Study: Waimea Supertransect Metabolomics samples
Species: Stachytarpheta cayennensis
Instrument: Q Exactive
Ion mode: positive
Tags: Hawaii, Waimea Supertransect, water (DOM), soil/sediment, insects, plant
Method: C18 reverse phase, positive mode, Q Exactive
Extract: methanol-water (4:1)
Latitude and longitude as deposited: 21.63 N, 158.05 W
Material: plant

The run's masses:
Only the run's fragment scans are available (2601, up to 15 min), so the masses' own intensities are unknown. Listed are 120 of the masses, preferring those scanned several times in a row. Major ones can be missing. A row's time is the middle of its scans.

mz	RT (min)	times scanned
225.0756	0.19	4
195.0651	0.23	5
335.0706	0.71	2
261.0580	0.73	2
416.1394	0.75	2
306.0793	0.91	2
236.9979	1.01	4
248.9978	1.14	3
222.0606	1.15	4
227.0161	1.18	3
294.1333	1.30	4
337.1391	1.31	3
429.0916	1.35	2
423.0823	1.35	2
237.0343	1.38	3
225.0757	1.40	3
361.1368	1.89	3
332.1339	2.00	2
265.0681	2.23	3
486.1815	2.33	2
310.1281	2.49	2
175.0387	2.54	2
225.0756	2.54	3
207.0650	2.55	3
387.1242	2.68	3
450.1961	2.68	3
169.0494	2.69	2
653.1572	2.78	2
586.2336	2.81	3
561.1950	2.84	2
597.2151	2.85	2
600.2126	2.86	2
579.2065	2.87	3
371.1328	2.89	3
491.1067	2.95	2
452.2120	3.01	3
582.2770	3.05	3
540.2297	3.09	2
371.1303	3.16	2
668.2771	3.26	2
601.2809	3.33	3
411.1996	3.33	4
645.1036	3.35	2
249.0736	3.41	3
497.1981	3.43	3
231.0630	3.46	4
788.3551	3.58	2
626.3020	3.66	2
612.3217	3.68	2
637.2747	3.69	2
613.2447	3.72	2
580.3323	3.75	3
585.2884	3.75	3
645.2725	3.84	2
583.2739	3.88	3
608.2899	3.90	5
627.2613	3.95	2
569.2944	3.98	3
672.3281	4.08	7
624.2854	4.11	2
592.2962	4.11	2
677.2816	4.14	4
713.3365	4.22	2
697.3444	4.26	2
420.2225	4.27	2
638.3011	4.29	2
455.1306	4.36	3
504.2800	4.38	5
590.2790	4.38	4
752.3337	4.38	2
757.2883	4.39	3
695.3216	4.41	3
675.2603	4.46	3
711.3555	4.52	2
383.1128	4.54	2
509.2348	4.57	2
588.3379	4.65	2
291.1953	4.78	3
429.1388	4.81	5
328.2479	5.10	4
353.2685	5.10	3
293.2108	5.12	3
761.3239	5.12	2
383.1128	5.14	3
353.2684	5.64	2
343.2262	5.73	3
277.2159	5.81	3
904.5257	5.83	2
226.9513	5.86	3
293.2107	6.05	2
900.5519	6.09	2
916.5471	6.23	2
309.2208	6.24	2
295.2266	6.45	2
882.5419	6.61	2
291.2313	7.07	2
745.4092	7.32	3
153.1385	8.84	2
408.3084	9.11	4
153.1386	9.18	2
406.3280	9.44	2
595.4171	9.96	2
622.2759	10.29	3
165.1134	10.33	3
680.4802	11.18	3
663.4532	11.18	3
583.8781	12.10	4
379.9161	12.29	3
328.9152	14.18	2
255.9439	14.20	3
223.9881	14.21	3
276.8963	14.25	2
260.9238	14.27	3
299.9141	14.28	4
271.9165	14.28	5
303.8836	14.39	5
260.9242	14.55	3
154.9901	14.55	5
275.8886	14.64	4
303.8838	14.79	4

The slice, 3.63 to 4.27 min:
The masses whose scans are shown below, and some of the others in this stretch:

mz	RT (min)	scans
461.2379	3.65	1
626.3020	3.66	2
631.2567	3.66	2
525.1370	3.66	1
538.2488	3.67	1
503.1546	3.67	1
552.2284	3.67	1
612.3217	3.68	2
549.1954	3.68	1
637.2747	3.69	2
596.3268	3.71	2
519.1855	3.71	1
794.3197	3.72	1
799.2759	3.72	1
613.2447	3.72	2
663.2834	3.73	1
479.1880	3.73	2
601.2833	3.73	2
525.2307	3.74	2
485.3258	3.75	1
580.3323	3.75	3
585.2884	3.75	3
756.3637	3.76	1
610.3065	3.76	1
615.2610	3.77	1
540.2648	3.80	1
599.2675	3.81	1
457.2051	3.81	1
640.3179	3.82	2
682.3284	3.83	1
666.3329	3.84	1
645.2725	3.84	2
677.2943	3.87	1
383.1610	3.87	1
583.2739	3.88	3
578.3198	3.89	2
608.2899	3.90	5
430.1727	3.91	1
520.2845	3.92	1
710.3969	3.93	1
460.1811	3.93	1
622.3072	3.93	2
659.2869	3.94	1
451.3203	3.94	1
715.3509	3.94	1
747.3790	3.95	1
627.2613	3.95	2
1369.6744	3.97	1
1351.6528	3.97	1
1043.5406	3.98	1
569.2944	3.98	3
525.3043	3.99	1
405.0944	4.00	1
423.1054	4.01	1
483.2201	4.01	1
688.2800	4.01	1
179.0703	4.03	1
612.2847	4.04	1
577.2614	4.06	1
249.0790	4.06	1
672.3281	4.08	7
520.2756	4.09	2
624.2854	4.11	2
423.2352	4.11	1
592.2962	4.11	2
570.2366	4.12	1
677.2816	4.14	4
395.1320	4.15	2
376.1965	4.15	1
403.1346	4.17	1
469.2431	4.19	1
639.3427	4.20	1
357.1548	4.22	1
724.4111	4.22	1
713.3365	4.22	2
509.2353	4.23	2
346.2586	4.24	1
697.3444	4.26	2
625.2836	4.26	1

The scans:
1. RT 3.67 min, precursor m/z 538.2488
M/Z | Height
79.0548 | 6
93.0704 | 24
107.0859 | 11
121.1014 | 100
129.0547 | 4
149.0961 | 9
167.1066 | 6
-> Ion C23H40NO13+, likely [M+NH4]+ of C23H36O13; structure open. (p = 0.94).
Fragment ions:
- m/z 167.1066 C10H15O2+
- m/z 149.0961 C10H13O+
- m/z 121.1014 C9H13+
- m/z 107.0859 C8H11+
- m/z 93.0704 C7H9+
- m/z 79.0548 C6H7+

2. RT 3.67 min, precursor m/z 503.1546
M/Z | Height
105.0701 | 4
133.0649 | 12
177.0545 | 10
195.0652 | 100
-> Composition C25H27O11+; not identified further. (p = 1.00).
Fragment ions:
- m/z 195.0652 C10H11O4+
- m/z 177.0545 C10H9O3+
- m/z 133.0649 C9H9O+
- m/z 105.0701 C8H9+

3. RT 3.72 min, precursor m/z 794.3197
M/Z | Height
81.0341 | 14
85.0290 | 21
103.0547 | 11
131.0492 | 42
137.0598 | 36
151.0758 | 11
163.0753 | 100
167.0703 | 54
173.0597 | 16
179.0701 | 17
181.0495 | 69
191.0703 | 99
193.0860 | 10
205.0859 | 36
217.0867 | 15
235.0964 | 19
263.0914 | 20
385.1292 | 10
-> Ion C38H52NO17+, likely [M+NH4]+ of C38H48O17; structure open. (p = 0.99). Class: Lignan glycosides.
Fragment ions:
- m/z 385.1292 C21H21O7+
- m/z 263.0914 C14H15O5+
- m/z 235.0964 C13H15O4+
- m/z 217.0867 C13H13O3+
- m/z 205.0859 C12H13O3+
- m/z 193.0860 C11H13O3+
- m/z 191.0703 C11H11O3+
- m/z 181.0495 C9H9O4+
- m/z 179.0701 C10H11O3+
- m/z 173.0597 C11H9O2+
- m/z 167.0703 C9H11O3+
- m/z 163.0753 C10H11O2+
- m/z 151.0758 C9H11O2+
- m/z 137.0598 C8H9O2+
- m/z 131.0492 C9H7O+
- m/z 103.0547 C8H7+
- m/z 85.0290 C4H5O2+
- m/z 81.0341 C5H5O+

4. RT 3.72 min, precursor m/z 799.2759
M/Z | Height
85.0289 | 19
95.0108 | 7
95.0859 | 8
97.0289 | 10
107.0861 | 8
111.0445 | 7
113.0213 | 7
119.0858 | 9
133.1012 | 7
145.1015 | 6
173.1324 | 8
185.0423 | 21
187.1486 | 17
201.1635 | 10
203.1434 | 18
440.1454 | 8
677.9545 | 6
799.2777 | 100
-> Appears at about the same time as scan 3, and the two masses fit one molecule, C38H48O17, as [M+NH4]+ there and [M+Na]+ here. The ion is then C38H48NaO17+.
Fragment ions:
- m/z 799.2777 C38H48NaO17+ precursor
- m/z 440.1454 C22H25NaO8+•
- m/z 203.1434 C14H19O+
- m/z 201.1635 C15H21+
- m/z 187.1486 C14H19+
- m/z 185.0423 C6H10NaO5+
- m/z 173.1324 C13H17+
- m/z 145.1015 C11H13+
- m/z 133.1012 C10H13+
- m/z 119.0858 C9H11+
- m/z 113.0213 C3H6NaO3+
- m/z 111.0445 C6H7O2+
- m/z 107.0861 C8H11+
- m/z 97.0289 C5H5O2+
- m/z 95.0859 C7H11+
- m/z 95.0108 C3H4NaO2+
- m/z 85.0289 C4H5O2+

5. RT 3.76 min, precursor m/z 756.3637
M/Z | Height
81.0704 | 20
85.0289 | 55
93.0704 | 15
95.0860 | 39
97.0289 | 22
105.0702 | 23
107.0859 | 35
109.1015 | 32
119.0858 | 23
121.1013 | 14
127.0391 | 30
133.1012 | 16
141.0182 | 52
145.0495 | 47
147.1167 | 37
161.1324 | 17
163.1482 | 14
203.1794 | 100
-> Ion C33H58NO18+, likely [M+NH4]+ of C33H54O18; structure open. (p = 0.97).
Fragment ions:
- m/z 203.1794 C15H23+
- m/z 163.1482 C12H19+
- m/z 161.1324 C12H17+
- m/z 147.1167 C11H15+
- m/z 145.0495 C6H9O4+
- m/z 141.0182 C6H5O4+
- m/z 133.1012 C10H13+
- m/z 127.0391 C6H7O3+
- m/z 121.1013 C9H13+
- m/z 119.0858 C9H11+
- m/z 109.1015 C8H13+
- m/z 107.0859 C8H11+
- m/z 105.0702 C8H9+
- m/z 97.0289 C5H5O2+
- m/z 95.0860 C7H11+
- m/z 93.0704 C7H9+
- m/z 85.0289 C4H5O2+
- m/z 81.0704 C6H9+

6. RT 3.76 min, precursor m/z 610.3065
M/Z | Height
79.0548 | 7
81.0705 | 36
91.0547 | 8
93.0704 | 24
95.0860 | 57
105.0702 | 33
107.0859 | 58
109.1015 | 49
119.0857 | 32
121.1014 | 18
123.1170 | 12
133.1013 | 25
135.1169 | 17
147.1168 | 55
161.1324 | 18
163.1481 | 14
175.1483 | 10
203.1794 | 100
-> Ion C27H48NO14+, likely [M+NH4]+ of C27H44O14; structure open. (p = 0.94).
Fragment ions:
- m/z 203.1794 C15H23+
- m/z 175.1483 C13H19+
- m/z 163.1481 C12H19+
- m/z 161.1324 C12H17+
- m/z 147.1168 C11H15+
- m/z 135.1169 C10H15+
- m/z 133.1013 C10H13+
- m/z 123.1170 C9H15+
- m/z 121.1014 C9H13+
- m/z 119.0857 C9H11+
- m/z 109.1015 C8H13+
- m/z 107.0859 C8H11+
- m/z 105.0702 C8H9+
- m/z 95.0860 C7H11+
- m/z 93.0704 C7H9+
- m/z 91.0547 C7H7+
- m/z 81.0705 C6H9+
- m/z 79.0548 C6H7+

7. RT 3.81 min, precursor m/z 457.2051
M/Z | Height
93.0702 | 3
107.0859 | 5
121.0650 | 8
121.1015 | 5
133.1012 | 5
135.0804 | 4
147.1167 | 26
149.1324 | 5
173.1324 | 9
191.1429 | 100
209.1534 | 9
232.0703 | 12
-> Composition C22H33O10+; not identified further. (p = 0.94).
Fragment ions:
- m/z 209.1534 C13H21O2+
- m/z 191.1429 C13H19O+
- m/z 173.1324 C13H17+
- m/z 149.1324 C11H17+
- m/z 147.1167 C11H15+
- m/z 135.0804 C9H11O+
- m/z 133.1012 C10H13+
- m/z 121.1015 C9H13+
- m/z 121.0650 C8H9O+
- m/z 107.0859 C8H11+

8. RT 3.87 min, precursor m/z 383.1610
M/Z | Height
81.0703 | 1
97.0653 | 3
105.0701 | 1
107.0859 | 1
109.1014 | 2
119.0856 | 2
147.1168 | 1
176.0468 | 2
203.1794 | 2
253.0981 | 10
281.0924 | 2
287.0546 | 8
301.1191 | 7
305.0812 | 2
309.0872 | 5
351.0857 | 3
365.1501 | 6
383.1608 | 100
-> Mass differences fit H2O to 365.1501. Fragments with one fitting formula: 147.1168 C11H15+, 119.0856 C9H11+, 109.1014 C8H13+, 107.0859 C8H11+, 105.0701 C8H9+, 97.0653 C6H9O+, 81.0703 C6H9+.

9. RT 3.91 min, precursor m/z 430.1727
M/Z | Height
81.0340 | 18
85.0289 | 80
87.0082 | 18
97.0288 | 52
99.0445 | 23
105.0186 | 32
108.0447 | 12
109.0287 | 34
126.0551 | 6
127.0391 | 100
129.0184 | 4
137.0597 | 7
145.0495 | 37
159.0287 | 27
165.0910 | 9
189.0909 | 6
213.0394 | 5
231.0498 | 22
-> Fragments with one fitting formula: 159.0287 C6H7O5+, 145.0495 C6H9O4+, 127.0391 C6H7O3+, 126.0551 C6H8NO2+, 109.0287 C6H5O2+, 108.0447 C6H6NO+, 105.0186 C3H5O4+, 99.0445 C5H7O2+, 97.0288 C5H5O2+, 87.0082 C3H3O3+, 85.0289 C4H5O2+, 81.0340 C5H5O+. Tentative formulas, best first: C16H32NO10S+, score 0.25.

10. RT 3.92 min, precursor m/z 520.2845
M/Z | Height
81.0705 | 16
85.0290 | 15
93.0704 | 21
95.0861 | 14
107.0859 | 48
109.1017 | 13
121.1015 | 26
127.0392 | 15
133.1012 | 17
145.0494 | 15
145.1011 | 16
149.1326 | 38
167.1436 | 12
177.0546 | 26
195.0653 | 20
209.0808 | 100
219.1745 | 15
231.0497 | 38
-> Fragments with one fitting formula: 167.1436 C11H19O+, 149.1326 C11H17+, 145.1011 C11H13+, 133.1012 C10H13+, 127.0392 C6H7O3+, 121.1015 C9H13+, 109.1017 C8H13+, 107.0859 C8H11+, 95.0861 C7H11+, 93.0704 C7H9+, 85.0290 C4H5O2+, 81.0705 C6H9+.

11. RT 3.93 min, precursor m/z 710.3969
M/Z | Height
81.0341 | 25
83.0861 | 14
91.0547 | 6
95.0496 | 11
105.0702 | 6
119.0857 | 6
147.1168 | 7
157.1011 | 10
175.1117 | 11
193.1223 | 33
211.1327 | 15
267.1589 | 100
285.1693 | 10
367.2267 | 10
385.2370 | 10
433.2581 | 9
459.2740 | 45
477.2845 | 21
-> Fragments with one fitting formula: 157.1011 C12H13+, 147.1168 C11H15+, 119.0857 C9H11+, 105.0702 C8H9+, 95.0496 C6H7O+, 91.0547 C7H7+, 83.0861 C6H11+, 81.0341 C5H5O+.

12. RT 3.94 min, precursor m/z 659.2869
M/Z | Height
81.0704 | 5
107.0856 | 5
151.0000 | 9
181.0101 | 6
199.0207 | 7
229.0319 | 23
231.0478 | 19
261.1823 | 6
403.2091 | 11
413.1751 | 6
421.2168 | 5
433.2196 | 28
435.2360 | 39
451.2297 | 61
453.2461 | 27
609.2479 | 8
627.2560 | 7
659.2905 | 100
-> Tentative composition C29H48NaO15+. (p = 0.59).
Fragment ions:
- m/z 659.2905 C29H48NaO15+ precursor
- m/z 453.2461 C22H38NaO8+
- m/z 451.2297 C22H36NaO8+
- m/z 435.2360 C22H36NaO7+
- m/z 433.2196 C22H34NaO7+
- m/z 403.2091 C21H32NaO6+
- m/z 261.1823 C15H26NaO2+
- m/z 231.0478 C7H12NaO7+
- m/z 229.0319 C7H10NaO7+
- m/z 199.0207 C6H8NaO6+
- m/z 181.0101 C6H6NaO5+
- m/z 151.0000 C5H4NaO4+
- m/z 107.0856 C8H11+
- m/z 81.0704 C6H9+

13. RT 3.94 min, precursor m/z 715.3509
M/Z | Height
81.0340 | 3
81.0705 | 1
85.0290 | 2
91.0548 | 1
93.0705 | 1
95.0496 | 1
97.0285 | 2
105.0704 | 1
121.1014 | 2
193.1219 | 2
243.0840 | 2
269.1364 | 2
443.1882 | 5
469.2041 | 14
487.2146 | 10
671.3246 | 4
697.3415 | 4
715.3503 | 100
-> Tentative composition C33H56NaO15+. (p = 0.59).
Fragment ions:
- m/z 715.3503 C33H56NaO15+ precursor
- m/z 697.3415 C33H54NaO14+ (loss of H2O)
- m/z 671.3246 C31H52NaO14+ (loss of C2H4O)
- m/z 487.2146 C21H36NaO11+
- m/z 469.2041 C21H34NaO10+
- m/z 443.1882 C19H32NaO10+
- m/z 269.1364 C12H22NaO5+
- m/z 243.0840 C9H16NaO6+
- m/z 193.1219 C12H17O2+
- m/z 121.1014 C9H13+
- m/z 105.0704 C8H9+
- m/z 97.0285 C5H5O2+
- m/z 95.0496 C6H7O+
- m/z 93.0705 C7H9+
- m/z 91.0548 C7H7+
- m/z 85.0290 C4H5O2+
- m/z 81.0705 C6H9+
- m/z 81.0340 C5H5O+

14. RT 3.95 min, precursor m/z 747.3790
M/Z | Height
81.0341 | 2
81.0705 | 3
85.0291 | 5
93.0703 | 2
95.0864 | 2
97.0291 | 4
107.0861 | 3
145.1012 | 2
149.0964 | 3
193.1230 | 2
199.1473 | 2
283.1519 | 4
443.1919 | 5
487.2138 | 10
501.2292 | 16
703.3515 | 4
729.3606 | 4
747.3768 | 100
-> Ion C34H60NaO16+, likely [M+Na]+ of C34H60O16; structure open. (p = 0.73).
Fragment ions:
- m/z 747.3768 C34H60NaO16+ precursor
- m/z 703.3515 C32H56NaO15+ (loss of C2H4O)
- m/z 443.1919 C21H31O10+
- m/z 283.1519 C13H24NaO5+
- m/z 193.1230 C12H17O2+
- m/z 149.0964 C10H13O+
- m/z 145.1012 C11H13+
- m/z 107.0861 C8H11+
- m/z 97.0291 C5H5O2+
- m/z 95.0864 C7H11+
- m/z 93.0703 C7H9+
- m/z 85.0291 C4H5O2+
- m/z 81.0705 C6H9+
- m/z 81.0341 C5H5O+

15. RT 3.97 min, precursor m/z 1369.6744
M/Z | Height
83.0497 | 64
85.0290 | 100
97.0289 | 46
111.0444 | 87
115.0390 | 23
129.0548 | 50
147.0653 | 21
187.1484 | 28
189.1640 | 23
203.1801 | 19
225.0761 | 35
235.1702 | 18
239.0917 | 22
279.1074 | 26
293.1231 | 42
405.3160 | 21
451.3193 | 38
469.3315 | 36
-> Fragments with one fitting formula: 147.0653 C6H11O4+, 129.0548 C6H9O3+, 115.0390 C5H7O3+, 111.0444 C6H7O2+, 97.0289 C5H5O2+, 85.0290 C4H5O2+, 83.0497 C5H7O+.

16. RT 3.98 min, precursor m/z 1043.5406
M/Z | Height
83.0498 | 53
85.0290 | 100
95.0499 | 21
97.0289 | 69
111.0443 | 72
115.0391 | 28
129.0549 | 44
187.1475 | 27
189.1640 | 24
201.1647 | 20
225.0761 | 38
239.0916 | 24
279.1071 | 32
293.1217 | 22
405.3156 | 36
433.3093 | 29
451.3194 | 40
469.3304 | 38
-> Composition C52H83O21+; not identified further. (p = 0.99).
Fragment ions:
- m/z 469.3304 C30H45O4+
- m/z 433.3093 C30H41O2+
- m/z 405.3156 C29H41O+
- m/z 279.1071 C11H19O8+
- m/z 239.0916 C12H15O5+
- m/z 225.0761 C11H13O5+
- m/z 201.1647 C15H21+
- m/z 189.1640 C14H21+
- m/z 187.1475 C14H19+
- m/z 129.0549 C6H9O3+
- m/z 115.0391 C5H7O3+
- m/z 111.0443 C6H7O2+
- m/z 97.0289 C5H5O2+
- m/z 95.0499 C6H7O+
- m/z 85.0290 C4H5O2+
- m/z 83.0498 C5H7O+

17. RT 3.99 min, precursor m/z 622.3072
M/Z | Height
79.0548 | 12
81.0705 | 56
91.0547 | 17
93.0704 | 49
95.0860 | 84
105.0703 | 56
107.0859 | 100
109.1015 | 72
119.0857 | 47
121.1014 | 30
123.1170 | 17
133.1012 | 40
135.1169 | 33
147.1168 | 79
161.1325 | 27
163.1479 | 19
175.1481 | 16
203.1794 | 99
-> Tentative composition C28H48NO14+. (p = 0.58).
Fragment ions:
- m/z 203.1794 C15H23+
- m/z 175.1481 C13H19+
- m/z 163.1479 C12H19+
- m/z 161.1325 C12H17+
- m/z 147.1168 C11H15+
- m/z 135.1169 C10H15+
- m/z 133.1012 C10H13+
- m/z 123.1170 C9H15+
- m/z 121.1014 C9H13+
- m/z 119.0857 C9H11+
- m/z 109.1015 C8H13+
- m/z 107.0859 C8H11+
- m/z 105.0703 C8H9+
- m/z 95.0860 C7H11+
- m/z 93.0704 C7H9+
- m/z 91.0547 C7H7+
- m/z 81.0705 C6H9+
- m/z 79.0548 C6H7+

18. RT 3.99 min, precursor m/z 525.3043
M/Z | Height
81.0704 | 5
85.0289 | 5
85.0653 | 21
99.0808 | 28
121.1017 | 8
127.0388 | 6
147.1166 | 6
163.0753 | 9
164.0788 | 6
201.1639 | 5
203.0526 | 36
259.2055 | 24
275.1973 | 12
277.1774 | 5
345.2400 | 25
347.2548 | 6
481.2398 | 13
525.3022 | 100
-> Tentative composition C26H46NaO9+. A better scan would help confirm this. (p = 0.72).
Fragment ions:
- m/z 525.3022 C26H46NaO9+ precursor
- m/z 345.2400 C20H34NaO3+ (loss of C6H12O6)
- m/z 277.1774 C15H26NaO3+
- m/z 259.2055 C18H27O+
- m/z 203.0526 C6H12NaO6+
- m/z 201.1639 C15H21+
- m/z 163.0753 C10H11O2+
- m/z 147.1166 C11H15+
- m/z 127.0388 C6H7O3+
- m/z 121.1017 C9H13+
- m/z 99.0808 C6H11O+
- m/z 85.0653 C5H9O+
- m/z 85.0289 C4H5O2+
- m/z 81.0704 C6H9+

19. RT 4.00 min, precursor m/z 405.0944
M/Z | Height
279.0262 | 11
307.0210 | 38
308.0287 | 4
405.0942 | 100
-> Ion C21H18NaO7+, likely [M+Na]+ of C21H18O7; structure open. (p = 0.74).
Fragment ions:
- m/z 405.0942 C21H18NaO7+ precursor
- m/z 308.0287 C15H9NaO6+•
- m/z 307.0210 C15H8NaO6+ (loss of C6H10O)
- m/z 279.0262 C14H8NaO5+ (loss of C7H10O2)

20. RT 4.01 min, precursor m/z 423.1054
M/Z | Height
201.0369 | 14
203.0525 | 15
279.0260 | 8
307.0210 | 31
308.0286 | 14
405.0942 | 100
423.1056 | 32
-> Tentative composition C21H20NaO8+. (p = 0.60).
Fragment ions:
- m/z 423.1056 C21H20NaO8+ precursor
- m/z 405.0942 C21H18NaO7+ (loss of H2O)
- m/z 308.0286 C15H9NaO6+•
- m/z 307.0210 C15H8NaO6+ (loss of C6H12O2)
- m/z 279.0260 C14H8NaO5+ (loss of C7H12O3)
- m/z 203.0525 C6H12NaO6+
- m/z 201.0369 C6H10NaO6+

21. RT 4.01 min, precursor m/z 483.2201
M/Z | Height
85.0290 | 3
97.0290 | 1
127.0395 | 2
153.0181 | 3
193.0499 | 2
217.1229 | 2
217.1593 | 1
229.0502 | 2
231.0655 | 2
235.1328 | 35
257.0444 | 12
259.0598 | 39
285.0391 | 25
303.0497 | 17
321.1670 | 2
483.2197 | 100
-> Tentative composition C22H36NaO10+. (p = 0.66).
Fragment ions:
- m/z 483.2197 C22H36NaO10+ precursor
- m/z 321.1670 C16H26NaO5+ (loss of C6H10O5)
- m/z 259.0598 C14H11O5+
- m/z 257.0444 C14H9O5+
- m/z 235.1328 C14H19O3+
- m/z 231.0655 C13H11O4+
- m/z 229.0502 C13H9O4+
- m/z 217.1229 C14H17O2+
- m/z 193.0499 C10H9O4+
- m/z 153.0181 C7H5O4+
- m/z 127.0395 C6H7O3+
- m/z 85.0290 C4H5O2+

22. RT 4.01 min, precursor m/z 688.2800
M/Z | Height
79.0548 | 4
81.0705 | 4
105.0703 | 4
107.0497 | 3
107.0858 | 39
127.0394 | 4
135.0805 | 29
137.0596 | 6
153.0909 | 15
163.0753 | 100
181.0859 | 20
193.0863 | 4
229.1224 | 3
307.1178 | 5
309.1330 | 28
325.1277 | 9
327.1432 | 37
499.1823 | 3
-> Ion C31H46NO16+, likely [M+NH4]+ of C31H42O16; structure open. (p = 0.94).
Fragment ions:
- m/z 327.1432 C16H23O7+
- m/z 325.1277 C16H21O7+
- m/z 309.1330 C16H21O6+
- m/z 307.1178 C16H19O6+
- m/z 193.0863 C11H13O3+
- m/z 181.0859 C10H13O3+
- m/z 163.0753 C10H11O2+
- m/z 153.0909 C9H13O2+
- m/z 137.0596 C8H9O2+
- m/z 135.0805 C9H11O+
- m/z 127.0394 C6H7O3+
- m/z 107.0858 C8H11+
- m/z 81.0705 C6H9+

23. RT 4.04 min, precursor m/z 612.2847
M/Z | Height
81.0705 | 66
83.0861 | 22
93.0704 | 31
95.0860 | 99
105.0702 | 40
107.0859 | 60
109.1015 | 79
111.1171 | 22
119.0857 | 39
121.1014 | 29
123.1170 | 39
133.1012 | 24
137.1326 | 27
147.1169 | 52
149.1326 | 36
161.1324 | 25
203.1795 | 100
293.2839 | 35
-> Fragments with one fitting formula: 161.1324 C12H17+, 149.1326 C11H17+, 147.1169 C11H15+, 137.1326 C10H17+, 133.1012 C10H13+, 123.1170 C9H15+, 121.1014 C9H13+, 119.0857 C9H11+, 111.1171 C8H15+, 109.1015 C8H13+, 107.0859 C8H11+, 105.0702 C8H9+, 95.0860 C7H11+, 93.0704 C7H9+, 83.0861 C6H11+. Tentative formulas, best first: C26H46NO15+, score 0.46.

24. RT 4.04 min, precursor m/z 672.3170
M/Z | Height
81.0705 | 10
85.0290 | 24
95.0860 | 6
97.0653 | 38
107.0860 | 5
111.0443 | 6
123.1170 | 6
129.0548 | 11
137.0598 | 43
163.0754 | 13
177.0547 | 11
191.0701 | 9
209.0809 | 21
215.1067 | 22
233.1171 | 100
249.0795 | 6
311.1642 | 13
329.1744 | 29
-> Tentative composition C30H51NNaO14+. Another ion of the same compound would help confirm this. (p = 0.68).
Fragment ions:
- m/z 329.1744 C20H25O4+
- m/z 311.1642 C20H23O3+
- m/z 233.1171 C14H17O3+
- m/z 215.1067 C14H15O2+
- m/z 209.0809 C11H13O4+
- m/z 191.0701 C11H11O3+
- m/z 177.0547 C10H9O3+
- m/z 163.0754 C10H11O2+
- m/z 137.0598 C8H9O2+
- m/z 129.0548 C6H9O3+
- m/z 123.1170 C9H15+
- m/z 111.0443 C6H7O2+
- m/z 107.0860 C8H11+
- m/z 97.0653 C6H9O+
- m/z 95.0860 C7H11+
- m/z 85.0290 C4H5O2+
- m/z 81.0705 C6H9+

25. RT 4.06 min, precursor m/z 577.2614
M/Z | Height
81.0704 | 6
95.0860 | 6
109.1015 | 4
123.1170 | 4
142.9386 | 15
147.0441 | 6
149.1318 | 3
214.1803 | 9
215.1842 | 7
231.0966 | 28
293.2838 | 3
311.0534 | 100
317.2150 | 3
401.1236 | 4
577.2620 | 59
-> Fragments with one fitting formula: 95.0860 C7H11+, 81.0704 C6H9+.

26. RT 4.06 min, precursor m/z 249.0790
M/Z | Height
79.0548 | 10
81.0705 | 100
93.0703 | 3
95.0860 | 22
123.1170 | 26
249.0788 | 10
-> C10H17O5S+ fits the precursor's mass; [M+H]+ of C10H16O5S. Structure not assigned.
Fragment ions:
- m/z 249.0788 C10H17O5S+ precursor
- m/z 123.1170 C9H15+ (loss of CH2O5S)
- m/z 95.0860 C7H11+ (loss of C3H6O5S)
- m/z 81.0705 C6H9+ (loss of C4H8O5S)
- m/z 79.0548 C6H7+ (loss of C4H10O5S)

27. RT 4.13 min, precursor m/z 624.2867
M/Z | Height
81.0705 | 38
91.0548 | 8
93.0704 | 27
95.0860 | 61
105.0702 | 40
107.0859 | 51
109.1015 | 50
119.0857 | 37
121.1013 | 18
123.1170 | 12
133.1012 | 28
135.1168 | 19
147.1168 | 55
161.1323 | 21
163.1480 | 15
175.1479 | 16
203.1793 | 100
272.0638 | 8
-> Ion C27H46NO15+, likely [M+NH4]+ of C27H42O15; structure open. (p = 0.78).
Fragment ions:
- m/z 203.1793 C15H23+
- m/z 175.1479 C13H19+
- m/z 163.1480 C12H19+
- m/z 161.1323 C12H17+
- m/z 147.1168 C11H15+
- m/z 135.1168 C10H15+
- m/z 133.1012 C10H13+
- m/z 123.1170 C9H15+
- m/z 121.1013 C9H13+
- m/z 119.0857 C9H11+
- m/z 109.1015 C8H13+
- m/z 107.0859 C8H11+
- m/z 105.0702 C8H9+
- m/z 95.0860 C7H11+
- m/z 93.0704 C7H9+
- m/z 91.0548 C7H7+
- m/z 81.0705 C6H9+

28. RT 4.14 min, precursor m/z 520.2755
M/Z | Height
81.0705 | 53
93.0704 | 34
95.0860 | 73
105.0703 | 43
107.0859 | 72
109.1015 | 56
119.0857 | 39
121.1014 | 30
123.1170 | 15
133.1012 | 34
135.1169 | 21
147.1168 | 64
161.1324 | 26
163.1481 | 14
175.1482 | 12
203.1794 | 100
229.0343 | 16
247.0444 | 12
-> Ion C24H42NO11+, likely [M+NH4]+ of C24H38O11; structure open. (p = 0.97).
Fragment ions:
- m/z 247.0444 C9H11O8+
- m/z 229.0343 C9H9O7+
- m/z 203.1794 C15H23+
- m/z 175.1482 C13H19+
- m/z 163.1481 C12H19+
- m/z 161.1324 C12H17+
- m/z 147.1168 C11H15+
- m/z 135.1169 C10H15+
- m/z 133.1012 C10H13+
- m/z 123.1170 C9H15+
- m/z 121.1014 C9H13+
- m/z 119.0857 C9H11+
- m/z 109.1015 C8H13+
- m/z 107.0859 C8H11+
- m/z 105.0703 C8H9+
- m/z 95.0860 C7H11+
- m/z 93.0704 C7H9+
- m/z 81.0705 C6H9+

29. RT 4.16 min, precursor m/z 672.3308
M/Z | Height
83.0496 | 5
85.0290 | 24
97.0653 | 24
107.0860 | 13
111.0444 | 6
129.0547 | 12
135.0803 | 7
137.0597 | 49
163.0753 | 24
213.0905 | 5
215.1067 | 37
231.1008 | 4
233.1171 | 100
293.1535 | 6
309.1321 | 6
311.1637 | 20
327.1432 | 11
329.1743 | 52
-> Fragments with one fitting formula: 135.0803 C9H11O+, 129.0547 C6H9O3+, 111.0444 C6H7O2+, 107.0860 C8H11+, 97.0653 C6H9O+, 85.0290 C4H5O2+.

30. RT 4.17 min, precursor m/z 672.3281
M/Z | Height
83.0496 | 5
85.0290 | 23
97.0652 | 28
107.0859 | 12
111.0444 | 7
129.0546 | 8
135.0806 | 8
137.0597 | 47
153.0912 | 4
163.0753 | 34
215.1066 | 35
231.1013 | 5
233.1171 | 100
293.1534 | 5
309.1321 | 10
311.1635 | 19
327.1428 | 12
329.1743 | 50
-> Fragments with one fitting formula: 135.0806 C9H11O+, 129.0546 C6H9O3+, 111.0444 C6H7O2+, 107.0859 C8H11+, 97.0652 C6H9O+, 85.0290 C4H5O2+, 83.0496 C5H7O+.

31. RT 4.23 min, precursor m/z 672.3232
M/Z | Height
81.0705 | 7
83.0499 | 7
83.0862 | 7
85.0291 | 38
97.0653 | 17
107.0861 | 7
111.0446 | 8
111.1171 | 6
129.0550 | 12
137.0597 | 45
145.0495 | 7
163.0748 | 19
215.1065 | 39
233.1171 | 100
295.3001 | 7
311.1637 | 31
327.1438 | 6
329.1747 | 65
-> Tentative composition C32H50NO14+. Another ion of the same compound would help confirm this. (p = 0.70).
Fragment ions:
- m/z 329.1747 C20H25O4+
- m/z 327.1438 C16H23O7+
- m/z 311.1637 C20H23O3+
- m/z 295.3001 C20H39O+
- m/z 233.1171 C14H17O3+
- m/z 215.1065 C14H15O2+
- m/z 163.0748 C10H11O2+
- m/z 145.0495 C6H9O4+
- m/z 137.0597 C8H9O2+
- m/z 129.0550 C6H9O3+
- m/z 111.1171 C8H15+
- m/z 111.0446 C6H7O2+
- m/z 107.0861 C8H11+
- m/z 97.0653 C6H9O+
- m/z 85.0291 C4H5O2+
- m/z 83.0862 C6H11+
- m/z 83.0499 C5H7O+
- m/z 81.0705 C6H9+

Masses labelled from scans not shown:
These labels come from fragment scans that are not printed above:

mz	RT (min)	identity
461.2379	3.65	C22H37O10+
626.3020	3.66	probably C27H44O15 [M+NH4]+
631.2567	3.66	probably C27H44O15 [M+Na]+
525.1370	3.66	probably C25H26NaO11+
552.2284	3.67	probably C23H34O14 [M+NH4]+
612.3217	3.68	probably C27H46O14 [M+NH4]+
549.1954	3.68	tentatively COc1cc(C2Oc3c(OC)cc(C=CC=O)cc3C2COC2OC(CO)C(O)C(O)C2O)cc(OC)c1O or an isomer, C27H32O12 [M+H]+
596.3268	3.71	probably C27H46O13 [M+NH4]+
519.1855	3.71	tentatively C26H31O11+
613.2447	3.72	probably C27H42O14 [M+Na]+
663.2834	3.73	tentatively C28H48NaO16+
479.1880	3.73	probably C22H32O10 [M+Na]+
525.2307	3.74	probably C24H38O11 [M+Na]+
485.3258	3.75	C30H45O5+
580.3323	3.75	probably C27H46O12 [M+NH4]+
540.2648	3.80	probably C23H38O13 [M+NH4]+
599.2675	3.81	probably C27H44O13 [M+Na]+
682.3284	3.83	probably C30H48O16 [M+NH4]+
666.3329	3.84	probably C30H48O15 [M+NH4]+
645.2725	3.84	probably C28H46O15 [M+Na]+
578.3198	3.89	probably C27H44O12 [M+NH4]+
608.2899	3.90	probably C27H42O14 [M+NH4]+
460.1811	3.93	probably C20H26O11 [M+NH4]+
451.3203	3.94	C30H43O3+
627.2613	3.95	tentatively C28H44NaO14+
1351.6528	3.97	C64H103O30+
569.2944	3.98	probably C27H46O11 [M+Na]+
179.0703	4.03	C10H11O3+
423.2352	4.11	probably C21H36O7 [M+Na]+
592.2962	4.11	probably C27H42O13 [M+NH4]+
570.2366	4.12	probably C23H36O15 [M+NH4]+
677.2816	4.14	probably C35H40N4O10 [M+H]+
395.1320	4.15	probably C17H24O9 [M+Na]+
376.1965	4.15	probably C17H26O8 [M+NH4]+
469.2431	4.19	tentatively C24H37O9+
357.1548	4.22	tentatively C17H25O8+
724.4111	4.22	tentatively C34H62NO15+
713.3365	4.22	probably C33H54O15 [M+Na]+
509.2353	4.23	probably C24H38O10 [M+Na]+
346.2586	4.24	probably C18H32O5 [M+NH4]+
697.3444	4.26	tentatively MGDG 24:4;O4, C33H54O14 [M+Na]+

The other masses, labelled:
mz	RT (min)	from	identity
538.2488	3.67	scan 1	probably C23H36O13 [M+NH4]+
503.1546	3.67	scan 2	C25H27O11+
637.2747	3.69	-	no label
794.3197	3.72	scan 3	probably C38H48O17 [M+NH4]+
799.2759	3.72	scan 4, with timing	probably [M+Na]+ of the molecule that gives 794.3197 (C38H48O17)
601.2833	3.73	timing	probably [M+Na]+ of the molecule that gives 596.3268 (C27H46O13)
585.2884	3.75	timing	probably [M+Na]+ of the molecule that gives 580.3323 (C27H46O12)
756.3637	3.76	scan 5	probably C33H54O18 [M+NH4]+
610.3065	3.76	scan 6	probably C27H44O14 [M+NH4]+
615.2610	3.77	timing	probably [M+Na]+ of the molecule that gives 610.3065 (C27H44O14)
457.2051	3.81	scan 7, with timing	probably [M+H]+ of the molecule that gives 479.1880 (C22H32O10)
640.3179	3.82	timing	probably [M+NH4]+ of the molecule that gives 645.2725 (C28H46O15)
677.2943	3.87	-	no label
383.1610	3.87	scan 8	no label
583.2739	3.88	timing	probably [M+Na]+ of the molecule that gives 578.3198 (C27H44O12)
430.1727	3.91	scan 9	no label
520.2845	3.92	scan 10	no label
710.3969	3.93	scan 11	no label
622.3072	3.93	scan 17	tentatively C28H48NO14+
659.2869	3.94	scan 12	tentatively C29H48NaO15+
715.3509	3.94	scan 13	tentatively C33H56NaO15+
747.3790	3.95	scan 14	probably C34H60O16 [M+Na]+
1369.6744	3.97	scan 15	no label
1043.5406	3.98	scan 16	C52H83O21+
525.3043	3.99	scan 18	tentatively C26H46NaO9+
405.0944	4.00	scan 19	probably C21H18O7 [M+Na]+
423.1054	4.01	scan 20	tentatively C21H20NaO8+
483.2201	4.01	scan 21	tentatively C22H36NaO10+
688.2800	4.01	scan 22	probably C31H42O16 [M+NH4]+
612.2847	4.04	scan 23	no label
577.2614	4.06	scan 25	no label
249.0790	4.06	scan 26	probably C10H16O5S [M+H]+
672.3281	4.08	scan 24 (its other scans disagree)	tentatively C30H51NNaO14+
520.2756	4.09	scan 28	probably C24H38O11 [M+NH4]+
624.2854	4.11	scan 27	probably C27H42O15 [M+NH4]+
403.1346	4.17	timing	probably [M+2Na-H]+ of the molecule that gives 376.1965 (C17H26O8)
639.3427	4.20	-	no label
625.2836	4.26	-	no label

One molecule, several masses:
- At 3.71 min, 2 masses probably come from one molecule, C27H46O13: 596.3268 [M+NH4]+ and 601.2833 [M+Na]+.
- At 3.72 min, 2 masses probably come from one molecule, C38H48O17: 794.3197 [M+NH4]+ and 799.2759 [M+Na]+.
- At 3.73 min, 2 masses probably come from one molecule, C22H32O10: 479.1880 [M+Na]+ and 457.2051 [M+H]+.
- At 3.75 min, 2 masses probably come from one molecule, C27H46O12: 580.3323 [M+NH4]+ and 585.2884 [M+Na]+.
- At 3.76 min, 2 masses probably come from one molecule, C27H44O14: 610.3065 [M+NH4]+ and 615.2610 [M+Na]+.
- At 3.84 min, 2 masses probably come from one molecule, C28H46O15: 645.2725 [M+Na]+ and 640.3179 [M+NH4]+.
- At 3.89 min, 2 masses probably come from one molecule, C27H44O12: 578.3198 [M+NH4]+ and 583.2739 [M+Na]+.
- At 4.15 min, 2 masses probably come from one molecule, C17H26O8: 376.1965 [M+NH4]+ and 403.1346 [M+2Na-H]+.